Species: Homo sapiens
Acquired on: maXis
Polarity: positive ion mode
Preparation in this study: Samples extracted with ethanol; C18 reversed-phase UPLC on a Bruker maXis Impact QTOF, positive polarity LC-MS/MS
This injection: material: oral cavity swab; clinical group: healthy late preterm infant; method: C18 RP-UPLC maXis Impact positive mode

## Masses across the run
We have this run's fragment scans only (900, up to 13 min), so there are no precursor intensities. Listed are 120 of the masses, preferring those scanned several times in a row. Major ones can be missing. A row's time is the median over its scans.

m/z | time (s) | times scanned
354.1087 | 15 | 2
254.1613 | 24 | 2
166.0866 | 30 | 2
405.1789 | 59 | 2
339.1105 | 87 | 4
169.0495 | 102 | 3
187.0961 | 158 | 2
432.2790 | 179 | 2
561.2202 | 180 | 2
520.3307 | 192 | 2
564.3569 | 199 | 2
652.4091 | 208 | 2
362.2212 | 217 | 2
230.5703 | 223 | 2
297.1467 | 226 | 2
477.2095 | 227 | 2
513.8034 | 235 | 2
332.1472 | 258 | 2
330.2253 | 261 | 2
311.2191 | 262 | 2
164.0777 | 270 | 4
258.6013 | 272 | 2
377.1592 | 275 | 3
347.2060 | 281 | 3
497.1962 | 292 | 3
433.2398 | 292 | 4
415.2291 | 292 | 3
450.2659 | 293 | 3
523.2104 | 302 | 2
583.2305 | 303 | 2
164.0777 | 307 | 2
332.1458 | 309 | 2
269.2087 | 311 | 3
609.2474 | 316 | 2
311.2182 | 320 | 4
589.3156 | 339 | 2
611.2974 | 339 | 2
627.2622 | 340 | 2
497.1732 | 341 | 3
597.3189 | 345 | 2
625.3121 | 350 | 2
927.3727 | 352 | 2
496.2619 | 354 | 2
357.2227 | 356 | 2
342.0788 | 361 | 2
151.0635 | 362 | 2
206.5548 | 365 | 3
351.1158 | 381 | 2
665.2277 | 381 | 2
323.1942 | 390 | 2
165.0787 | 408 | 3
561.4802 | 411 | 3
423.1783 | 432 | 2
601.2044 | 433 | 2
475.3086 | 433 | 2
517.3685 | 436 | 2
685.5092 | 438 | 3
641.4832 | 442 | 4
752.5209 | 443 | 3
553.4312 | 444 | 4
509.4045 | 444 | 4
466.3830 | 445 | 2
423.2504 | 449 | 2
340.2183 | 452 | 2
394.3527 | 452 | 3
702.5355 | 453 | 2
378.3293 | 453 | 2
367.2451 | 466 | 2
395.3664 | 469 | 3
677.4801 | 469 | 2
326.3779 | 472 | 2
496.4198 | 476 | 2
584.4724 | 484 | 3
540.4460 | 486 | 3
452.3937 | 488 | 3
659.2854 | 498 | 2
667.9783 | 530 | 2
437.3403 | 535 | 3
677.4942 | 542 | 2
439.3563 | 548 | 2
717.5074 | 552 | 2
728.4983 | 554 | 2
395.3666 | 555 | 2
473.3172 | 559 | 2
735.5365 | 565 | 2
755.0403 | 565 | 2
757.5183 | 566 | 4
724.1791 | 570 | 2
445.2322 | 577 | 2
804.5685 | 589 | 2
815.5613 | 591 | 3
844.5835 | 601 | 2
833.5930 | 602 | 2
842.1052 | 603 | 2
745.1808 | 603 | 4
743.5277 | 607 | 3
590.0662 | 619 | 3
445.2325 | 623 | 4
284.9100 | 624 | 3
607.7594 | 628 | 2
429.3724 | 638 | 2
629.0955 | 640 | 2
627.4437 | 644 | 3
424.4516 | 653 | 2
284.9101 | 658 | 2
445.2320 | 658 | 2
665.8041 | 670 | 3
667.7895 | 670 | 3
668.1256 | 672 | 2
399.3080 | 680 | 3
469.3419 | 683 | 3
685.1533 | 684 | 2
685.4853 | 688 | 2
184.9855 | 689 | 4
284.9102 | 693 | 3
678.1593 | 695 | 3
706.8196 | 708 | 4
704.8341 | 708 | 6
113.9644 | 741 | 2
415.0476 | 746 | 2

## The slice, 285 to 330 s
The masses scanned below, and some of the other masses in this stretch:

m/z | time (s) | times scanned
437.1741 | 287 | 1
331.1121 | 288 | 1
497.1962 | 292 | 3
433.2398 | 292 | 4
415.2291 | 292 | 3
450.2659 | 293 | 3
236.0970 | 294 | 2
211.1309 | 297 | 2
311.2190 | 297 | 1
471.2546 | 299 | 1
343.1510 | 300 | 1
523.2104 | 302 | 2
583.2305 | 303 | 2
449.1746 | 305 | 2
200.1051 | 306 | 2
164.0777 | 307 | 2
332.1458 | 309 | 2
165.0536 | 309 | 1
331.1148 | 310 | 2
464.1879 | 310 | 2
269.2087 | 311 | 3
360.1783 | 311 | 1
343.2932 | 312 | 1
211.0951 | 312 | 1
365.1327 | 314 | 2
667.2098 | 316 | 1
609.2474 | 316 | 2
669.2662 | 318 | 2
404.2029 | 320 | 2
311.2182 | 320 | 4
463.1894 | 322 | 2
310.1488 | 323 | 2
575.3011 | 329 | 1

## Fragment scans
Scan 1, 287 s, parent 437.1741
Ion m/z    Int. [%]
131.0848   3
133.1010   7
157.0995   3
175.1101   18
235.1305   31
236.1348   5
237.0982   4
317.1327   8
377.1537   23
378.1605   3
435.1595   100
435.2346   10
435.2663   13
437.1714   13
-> Likely formula C20H30O9 ([M+Na]+, ion C20H30NaO9+).

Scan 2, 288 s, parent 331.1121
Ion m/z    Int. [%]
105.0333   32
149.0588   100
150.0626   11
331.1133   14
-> Likely formula C16H20O6 ([M+Na]+, ion C16H20NaO6+). Estimated probability 0.82.
Assigned peaks:
- 105.0333: C7H5O+
- 331.1133: precursor
Possible structures for C16H20O6 [M+Na]+ (probability):
- 2-[2-(2-prop-2-enoyloxyethoxy)ethoxy]ethyl benzoate, C=CC(=O)OCCOCCOCCOC(=O)c1ccccc1: 0.09
- CCOC(=O)CC1(C2(c3ccccc3)OCCO2)OCCO1: 0.08
- something else: 0.83

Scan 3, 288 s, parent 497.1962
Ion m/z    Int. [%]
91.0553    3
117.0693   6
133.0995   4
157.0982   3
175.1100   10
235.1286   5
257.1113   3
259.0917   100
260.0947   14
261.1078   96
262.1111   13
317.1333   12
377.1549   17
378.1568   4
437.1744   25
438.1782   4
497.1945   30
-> Tentative composition C22H34NaO11+. A better scan would help confirm this. Estimated probability 0.70.
Assigned peaks:
- 117.0693: C9H9+
- 235.1286: C12H20NaO3+
- 259.0917: C13H16NaO4+
- 261.1078: C13H18NaO4+
- 317.1333: C16H22NaO5+
- 437.1744: C20H30NaO9+ (C2H4O2 lost)
- 497.1945: precursor

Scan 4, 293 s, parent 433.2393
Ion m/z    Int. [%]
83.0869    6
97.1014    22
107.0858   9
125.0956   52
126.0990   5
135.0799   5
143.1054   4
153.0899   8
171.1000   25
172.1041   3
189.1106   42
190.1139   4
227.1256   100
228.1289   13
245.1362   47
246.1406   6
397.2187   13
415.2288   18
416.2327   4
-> Tentative composition C21H37O9+.
Assigned peaks:
- 83.0869: C6H11+
- 97.1014: C7H13+
- 107.0858: C8H11+
- 125.0956: C8H13O+
- 135.0799: C9H11O+
- 143.1054: C8H15O2+
- 153.0899: C9H13O2+
- 171.1000: C9H15O3+
- 189.1106: C9H17O4+
- 227.1256: C12H19O4+
- 245.1362: C12H21O5+
- 397.2187: C21H33O7+ (2 H2O lost)
- 415.2288: C21H35O8+ (H2O lost)

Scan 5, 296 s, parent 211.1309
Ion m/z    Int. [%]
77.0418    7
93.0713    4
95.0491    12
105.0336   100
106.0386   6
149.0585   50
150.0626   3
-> Tentative composition C12H19O3+. A better scan would help confirm this. Estimated probability 0.72.
Assigned peaks:
- 95.0491: C6H7O+
- 105.0336: C7H5O+
- 149.0585: C9H9O2+

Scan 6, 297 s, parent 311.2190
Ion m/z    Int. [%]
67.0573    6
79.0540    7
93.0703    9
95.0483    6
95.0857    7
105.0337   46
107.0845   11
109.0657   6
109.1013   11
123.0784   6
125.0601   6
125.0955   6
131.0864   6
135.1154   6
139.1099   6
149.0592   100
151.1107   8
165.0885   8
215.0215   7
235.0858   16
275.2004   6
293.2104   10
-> Likely formula C18H30O4 ([M+H]+, ion C18H31O4+). Estimated probability 0.74.
Assigned peaks:
- 79.0540: C6H7+
- 93.0703: C7H9+
- 95.0483: C6H7O+
- 95.0857: C7H11+
- 105.0337: C7H5O+
- 107.0845: C8H11+
- 109.0657: C7H9O+
- 109.1013: C8H13+
- 123.0784: C8H11O+
- 125.0601: C7H9O2+
- 125.0955: C8H13O+
- 131.0864: C10H11+
- 135.1154: C10H15+
- 139.1099: C9H15O+
- 149.0592: C9H9O2+
- 151.1107: C10H15O+
- 275.2004: C18H27O2+ (2 H2O lost)
- 293.2104: C18H29O3+ (H2O lost)

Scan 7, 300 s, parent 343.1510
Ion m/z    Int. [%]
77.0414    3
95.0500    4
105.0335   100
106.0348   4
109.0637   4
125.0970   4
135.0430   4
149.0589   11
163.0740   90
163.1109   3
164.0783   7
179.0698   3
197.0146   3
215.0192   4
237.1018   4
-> Tentatively Di(propylene glycol) dibenzoate, CC(COCC(C)OC(=O)c1ccccc1)OC(=O)c1ccccc1 or a related isomer (C20H22O5, [M+H]+). A better scan would help confirm this. Estimated probability 0.68.
Assigned peaks:
- 105.0335: C7H5O+
- 109.0637: C7H9O+
- 135.0430: C8H7O2+
- 149.0589: C9H9O2+
- 163.0740: C10H11O2+
Possible structures for C20H22O5 [M+H]+ (probability):
- Di(propylene glycol) dibenzoate, CC(COCC(C)OC(=O)c1ccccc1)OC(=O)c1ccccc1: 0.40
- 3-(2-benzoyloxypropoxy)propyl benzoate, CC(COCCCOC(=O)c1ccccc1)OC(=O)c1ccccc1: 0.03
- 2-(2-benzoyloxypropoxy)propyl benzoate, CC(COC(=O)c1ccccc1)OCC(C)OC(=O)c1ccccc1: 0.03
- something else: 0.54

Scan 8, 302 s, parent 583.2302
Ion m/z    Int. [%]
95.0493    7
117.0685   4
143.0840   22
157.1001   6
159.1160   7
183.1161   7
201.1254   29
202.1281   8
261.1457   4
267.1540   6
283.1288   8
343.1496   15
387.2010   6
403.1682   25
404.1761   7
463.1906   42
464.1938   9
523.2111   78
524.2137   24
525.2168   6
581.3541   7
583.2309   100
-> Likely formula C26H40O13 ([M+Na]+, ion C26H40NaO13+). Estimated probability 0.72.
Assigned peaks:
- 95.0493: C6H7O+
- 267.1540: C13H24NaO4+
- 283.1288: C16H20NaO3+
- 343.1496: C18H24NaO5+
- 403.1682: C20H28NaO7+
- 523.2111: C24H36NaO11+ (C2H4O2 lost)
- 583.2309: precursor

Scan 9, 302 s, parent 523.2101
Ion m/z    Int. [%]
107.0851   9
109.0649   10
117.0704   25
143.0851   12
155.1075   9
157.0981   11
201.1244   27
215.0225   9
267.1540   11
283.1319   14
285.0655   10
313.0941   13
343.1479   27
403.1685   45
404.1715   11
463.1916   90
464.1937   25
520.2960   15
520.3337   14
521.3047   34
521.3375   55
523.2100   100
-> Likely formula C24H36O11 ([M+Na]+, ion C24H36NaO11+). Estimated probability 0.72.
Assigned peaks:
- 107.0851: C8H11+
- 109.0649: C7H9O+
- 117.0704: C9H9+
- 143.0851: C11H11+
- 155.1075: C9H15O2+
- 201.1244: C12H18NaO+
- 267.1540: C13H24NaO4+
- 313.0941: C14H17O8+
- 343.1479: C18H24NaO5+
- 403.1685: C20H28NaO7+
- 463.1916: C22H32NaO9+ (C2H4O2 lost)
- 523.2100: precursor

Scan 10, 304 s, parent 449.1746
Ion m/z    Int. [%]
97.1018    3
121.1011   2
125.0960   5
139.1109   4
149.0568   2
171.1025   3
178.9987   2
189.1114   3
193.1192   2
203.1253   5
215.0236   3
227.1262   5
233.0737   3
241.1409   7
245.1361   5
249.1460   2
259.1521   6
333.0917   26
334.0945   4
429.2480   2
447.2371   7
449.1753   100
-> Tentative composition C21H30NaO9+. A better scan would help confirm this. Estimated probability 0.84.
Assigned peaks:
- 97.1018: C7H13+
- 121.1011: C9H13+
- 125.0960: C8H13O+
- 149.0568: C7H10NaO2+
- 171.1025: C9H15O3+
- 189.1114: C9H17O4+
- 193.1192: C10H18NaO2+
- 203.1253: C10H19O4+
- 333.0917: C15H18NaO7+
- 449.1753: precursor

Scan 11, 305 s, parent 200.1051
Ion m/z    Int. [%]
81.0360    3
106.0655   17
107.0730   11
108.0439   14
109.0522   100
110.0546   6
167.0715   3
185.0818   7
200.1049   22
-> Tentatively 3-(4-methylanilino)phenol, Cc1ccc(Nc2cccc(O)c2)cc1 or a related isomer (C13H13NO, [M+H]+). Estimated probability 0.50.
Assigned peaks:
- 106.0655: C7H8N+ (C6H6O lost)
- 108.0439: C6H6NO+ (C7H8 lost)
- 200.1049: precursor

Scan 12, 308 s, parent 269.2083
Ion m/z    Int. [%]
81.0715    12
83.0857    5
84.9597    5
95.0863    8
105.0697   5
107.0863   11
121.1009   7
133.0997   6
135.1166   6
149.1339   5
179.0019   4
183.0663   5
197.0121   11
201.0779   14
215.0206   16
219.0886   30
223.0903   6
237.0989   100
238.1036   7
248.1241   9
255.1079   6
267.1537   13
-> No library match. No formula scored well. Low-mass fragments fit 149.1339 C11H17+, 107.0863 C8H11+, 95.0863 C7H11+, 83.0857 C6H11+, 81.0715 C6H9+.

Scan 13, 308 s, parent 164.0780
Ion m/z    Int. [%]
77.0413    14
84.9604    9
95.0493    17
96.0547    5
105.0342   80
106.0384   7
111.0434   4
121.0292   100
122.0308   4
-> Composition C10H11O2+; not identified further. What was isolated is the M+1 isotope of that ion. Estimated probability 0.94.

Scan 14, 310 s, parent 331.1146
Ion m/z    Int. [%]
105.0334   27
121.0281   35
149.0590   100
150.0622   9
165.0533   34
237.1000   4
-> Likely formula C18H18O6 ([M+H]+, ion C18H19O6+). Estimated probability 0.77.
Assigned peaks:
- 105.0334: C7H5O+
- 121.0281: C7H5O2+
- 149.0590: C9H9O2+
- 165.0533: C9H9O3+
Possible structures for C18H18O6 [M+H]+ (probability):
- O=C(OCCOCCOC(=O)c1ccc(O)cc1)c1ccccc1 (in silico): 0.16
- O=C(OCCOCCOC(=O)c1ccccc1O)c1ccccc1 (in silico): 0.03
- something else: 0.81

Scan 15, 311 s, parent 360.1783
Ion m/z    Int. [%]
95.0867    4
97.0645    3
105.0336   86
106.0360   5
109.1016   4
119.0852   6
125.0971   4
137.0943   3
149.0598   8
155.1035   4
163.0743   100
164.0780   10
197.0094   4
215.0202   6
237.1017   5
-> Tentatively Di(propylene glycol) dibenzoate, CC(COCC(C)OC(=O)c1ccccc1)OC(=O)c1ccccc1 (C20H22O5, [M+NH4]+). Estimated probability 0.60. Class: Benzene and substituted derivatives.
Assigned peaks:
- 105.0336: C7H5O+
- 119.0852: C9H11+
- 149.0598: C9H9O2+
- 163.0743: C10H11O2+
Possible structures for C20H22O5 [M+NH4]+ (probability):
- Di(propylene glycol) dibenzoate, CC(COCC(C)OC(=O)c1ccccc1)OC(=O)c1ccccc1: 0.60
- 2-(2-benzoyloxypropoxy)propyl benzoate, CC(COC(=O)c1ccccc1)OCC(C)OC(=O)c1ccccc1: 0.14
- 2-(1-benzoyloxypropan-2-yloxy)propyl benzoate, CC(COC(=O)c1ccccc1)OC(C)COC(=O)c1ccccc1: 0.06
- 3-(3-benzoyloxypropoxy)propyl benzoate, O=C(OCCCOCCCOC(=O)c1ccccc1)c1ccccc1: 0.04
- something else: 0.16

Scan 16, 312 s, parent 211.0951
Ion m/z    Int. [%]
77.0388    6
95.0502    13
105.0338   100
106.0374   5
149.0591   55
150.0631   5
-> Likely 2-(2-Hydroxyethoxy)ethyl benzoate, O=C(OCCOCCO)c1ccccc1 (C11H14O4, [M+H]+). Estimated probability 0.75.
Assigned peaks:
- 77.0388: C6H5+ phenyl
- 95.0502: C6H7O+
- 105.0338: C7H5O+ benzoyl
- 149.0591: C9H9O2+ (C2H6O2 lost)
Possible structures for C11H14O4 [M+H]+ (probability):
- 2-(2-Hydroxyethoxy)ethyl benzoate, O=C(OCCOCCO)c1ccccc1: 0.75
- something else: 0.25

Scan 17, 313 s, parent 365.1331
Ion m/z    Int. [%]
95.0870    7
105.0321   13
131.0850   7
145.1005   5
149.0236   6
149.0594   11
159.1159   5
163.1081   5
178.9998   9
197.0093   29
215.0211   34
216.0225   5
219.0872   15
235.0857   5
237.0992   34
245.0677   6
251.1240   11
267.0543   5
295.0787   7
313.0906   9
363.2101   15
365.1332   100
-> Tentative composition C20H22NaO5+. A better scan would help confirm this.

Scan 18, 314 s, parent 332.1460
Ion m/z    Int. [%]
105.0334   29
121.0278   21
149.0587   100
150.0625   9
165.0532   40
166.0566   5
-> Likely Diethylene glycol dibenzoate, O=C(OCCOCCOC(=O)c1ccccc1)c1ccccc1 (C18H18O5, [M+NH4]+). A better scan would help confirm this. Estimated probability 0.80.
Assigned peaks:
- 105.0334: C7H5O+ benzoyl
- 121.0278: C7H5O2+
- 149.0587: C9H9O2+
- 165.0532: C9H9O3+
Possible structures for C18H18O5 [M+NH4]+ (probability):
- Diethylene glycol dibenzoate, O=C(OCCOCCOC(=O)c1ccccc1)c1ccccc1: 0.80
- something else: 0.20

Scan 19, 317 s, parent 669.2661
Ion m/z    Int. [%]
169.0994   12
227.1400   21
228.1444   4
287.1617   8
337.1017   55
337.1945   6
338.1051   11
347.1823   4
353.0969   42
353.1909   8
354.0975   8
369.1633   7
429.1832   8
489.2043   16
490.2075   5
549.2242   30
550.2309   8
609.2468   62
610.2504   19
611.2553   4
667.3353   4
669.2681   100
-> Tentative composition C30H46NaO15+. A better scan would help confirm this. Estimated probability 0.63.
Assigned peaks:
- 227.1400: C14H20NaO+
- 369.1633: C20H26NaO5+
- 429.1832: C22H30NaO7+
- 489.2043: C24H34NaO9+
- 549.2242: C26H38NaO11+
- 609.2468: C28H42NaO13+ (C2H4O2 lost)
- 669.2681: precursor

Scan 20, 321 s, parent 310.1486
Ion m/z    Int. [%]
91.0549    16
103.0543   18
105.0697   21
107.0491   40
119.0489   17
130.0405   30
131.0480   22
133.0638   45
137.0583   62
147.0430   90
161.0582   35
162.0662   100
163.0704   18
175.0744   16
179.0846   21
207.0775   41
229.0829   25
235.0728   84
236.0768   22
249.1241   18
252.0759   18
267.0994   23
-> Likely calcium adduct ion: CaC12H30O4S+. Estimated probability 0.56.

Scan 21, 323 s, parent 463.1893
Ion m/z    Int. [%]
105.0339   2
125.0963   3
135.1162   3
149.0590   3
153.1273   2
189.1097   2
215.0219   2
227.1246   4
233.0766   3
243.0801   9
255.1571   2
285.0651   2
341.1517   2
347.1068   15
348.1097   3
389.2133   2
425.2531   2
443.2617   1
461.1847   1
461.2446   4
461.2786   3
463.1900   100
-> Tentative composition C22H32NaO9+. A better scan would help confirm this. Estimated probability 0.72.
Assigned peaks:
- 105.0339: C7H5O+
- 125.0963: C8H13O+
- 153.1273: C10H17O+
- 189.1097: C9H17O4+
- 227.1246: C10H20NaO4+
- 233.0766: C11H14NaO4+
- 347.1068: C16H20NaO7+
- 463.1900: precursor

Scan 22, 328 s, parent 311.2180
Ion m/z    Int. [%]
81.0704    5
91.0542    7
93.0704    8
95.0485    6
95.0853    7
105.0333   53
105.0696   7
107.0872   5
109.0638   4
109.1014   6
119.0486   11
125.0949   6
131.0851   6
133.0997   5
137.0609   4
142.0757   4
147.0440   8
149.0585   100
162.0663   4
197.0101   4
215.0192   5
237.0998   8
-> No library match. No formula scored well. Low-mass fragments fit 107.0872 C8H11+, 93.0704 C7H9+, 81.0704 C6H9+.

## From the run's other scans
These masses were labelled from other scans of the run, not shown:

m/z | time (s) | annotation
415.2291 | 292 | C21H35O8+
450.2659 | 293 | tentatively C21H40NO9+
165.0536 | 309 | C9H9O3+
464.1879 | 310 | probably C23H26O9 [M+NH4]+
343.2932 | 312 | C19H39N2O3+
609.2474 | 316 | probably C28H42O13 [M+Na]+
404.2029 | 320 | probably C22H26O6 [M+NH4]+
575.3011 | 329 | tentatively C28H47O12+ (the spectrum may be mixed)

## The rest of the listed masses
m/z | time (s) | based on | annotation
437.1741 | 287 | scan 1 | probably C20H30O9 [M+Na]+
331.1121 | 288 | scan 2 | probably C16H20O6 [M+Na]+
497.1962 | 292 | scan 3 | tentatively C22H34NaO11+
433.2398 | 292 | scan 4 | tentatively C21H37O9+
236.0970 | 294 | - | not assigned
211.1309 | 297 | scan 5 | tentatively C12H19O3+
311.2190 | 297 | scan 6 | probably C18H30O4 [M+H]+
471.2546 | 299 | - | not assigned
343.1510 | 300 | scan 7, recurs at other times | tentatively Di(propylene glycol) dibenzoate or an isomer, C20H22O5 [M+H]+, usually a lab contaminant (perhaps background, or a peak's tail)
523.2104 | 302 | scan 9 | probably C24H36O11 [M+Na]+
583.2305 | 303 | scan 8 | probably C26H40O13 [M+Na]+
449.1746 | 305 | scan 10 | tentatively C21H30NaO9+
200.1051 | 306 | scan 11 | tentatively 3-(4-methylanilino)phenol or an isomer, C13H13NO [M+H]+
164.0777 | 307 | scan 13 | perhaps an isotope peak of C10H11O2+
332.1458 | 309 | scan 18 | likely Diethylene glycol dibenzoate, C18H18O5 [M+NH4]+, usually a lab contaminant
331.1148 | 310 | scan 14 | probably C18H18O6 [M+H]+
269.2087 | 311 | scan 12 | not assigned
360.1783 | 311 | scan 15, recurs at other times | tentatively Di(propylene glycol) dibenzoate, C20H22O5 [M+NH4]+, usually a lab contaminant (perhaps background, or a peak's tail)
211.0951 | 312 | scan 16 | likely 2-(2-Hydroxyethoxy)ethyl benzoate, C11H14O4 [M+H]+, usually a lab contaminant
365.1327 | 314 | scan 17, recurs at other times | tentatively C20H22NaO5+ (perhaps background, or a peak's tail)
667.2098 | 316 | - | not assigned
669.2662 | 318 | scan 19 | tentatively C30H46NaO15+
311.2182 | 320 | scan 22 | not assigned
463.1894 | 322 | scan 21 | tentatively C22H32NaO9+
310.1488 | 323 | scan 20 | probably a calcium adduct ion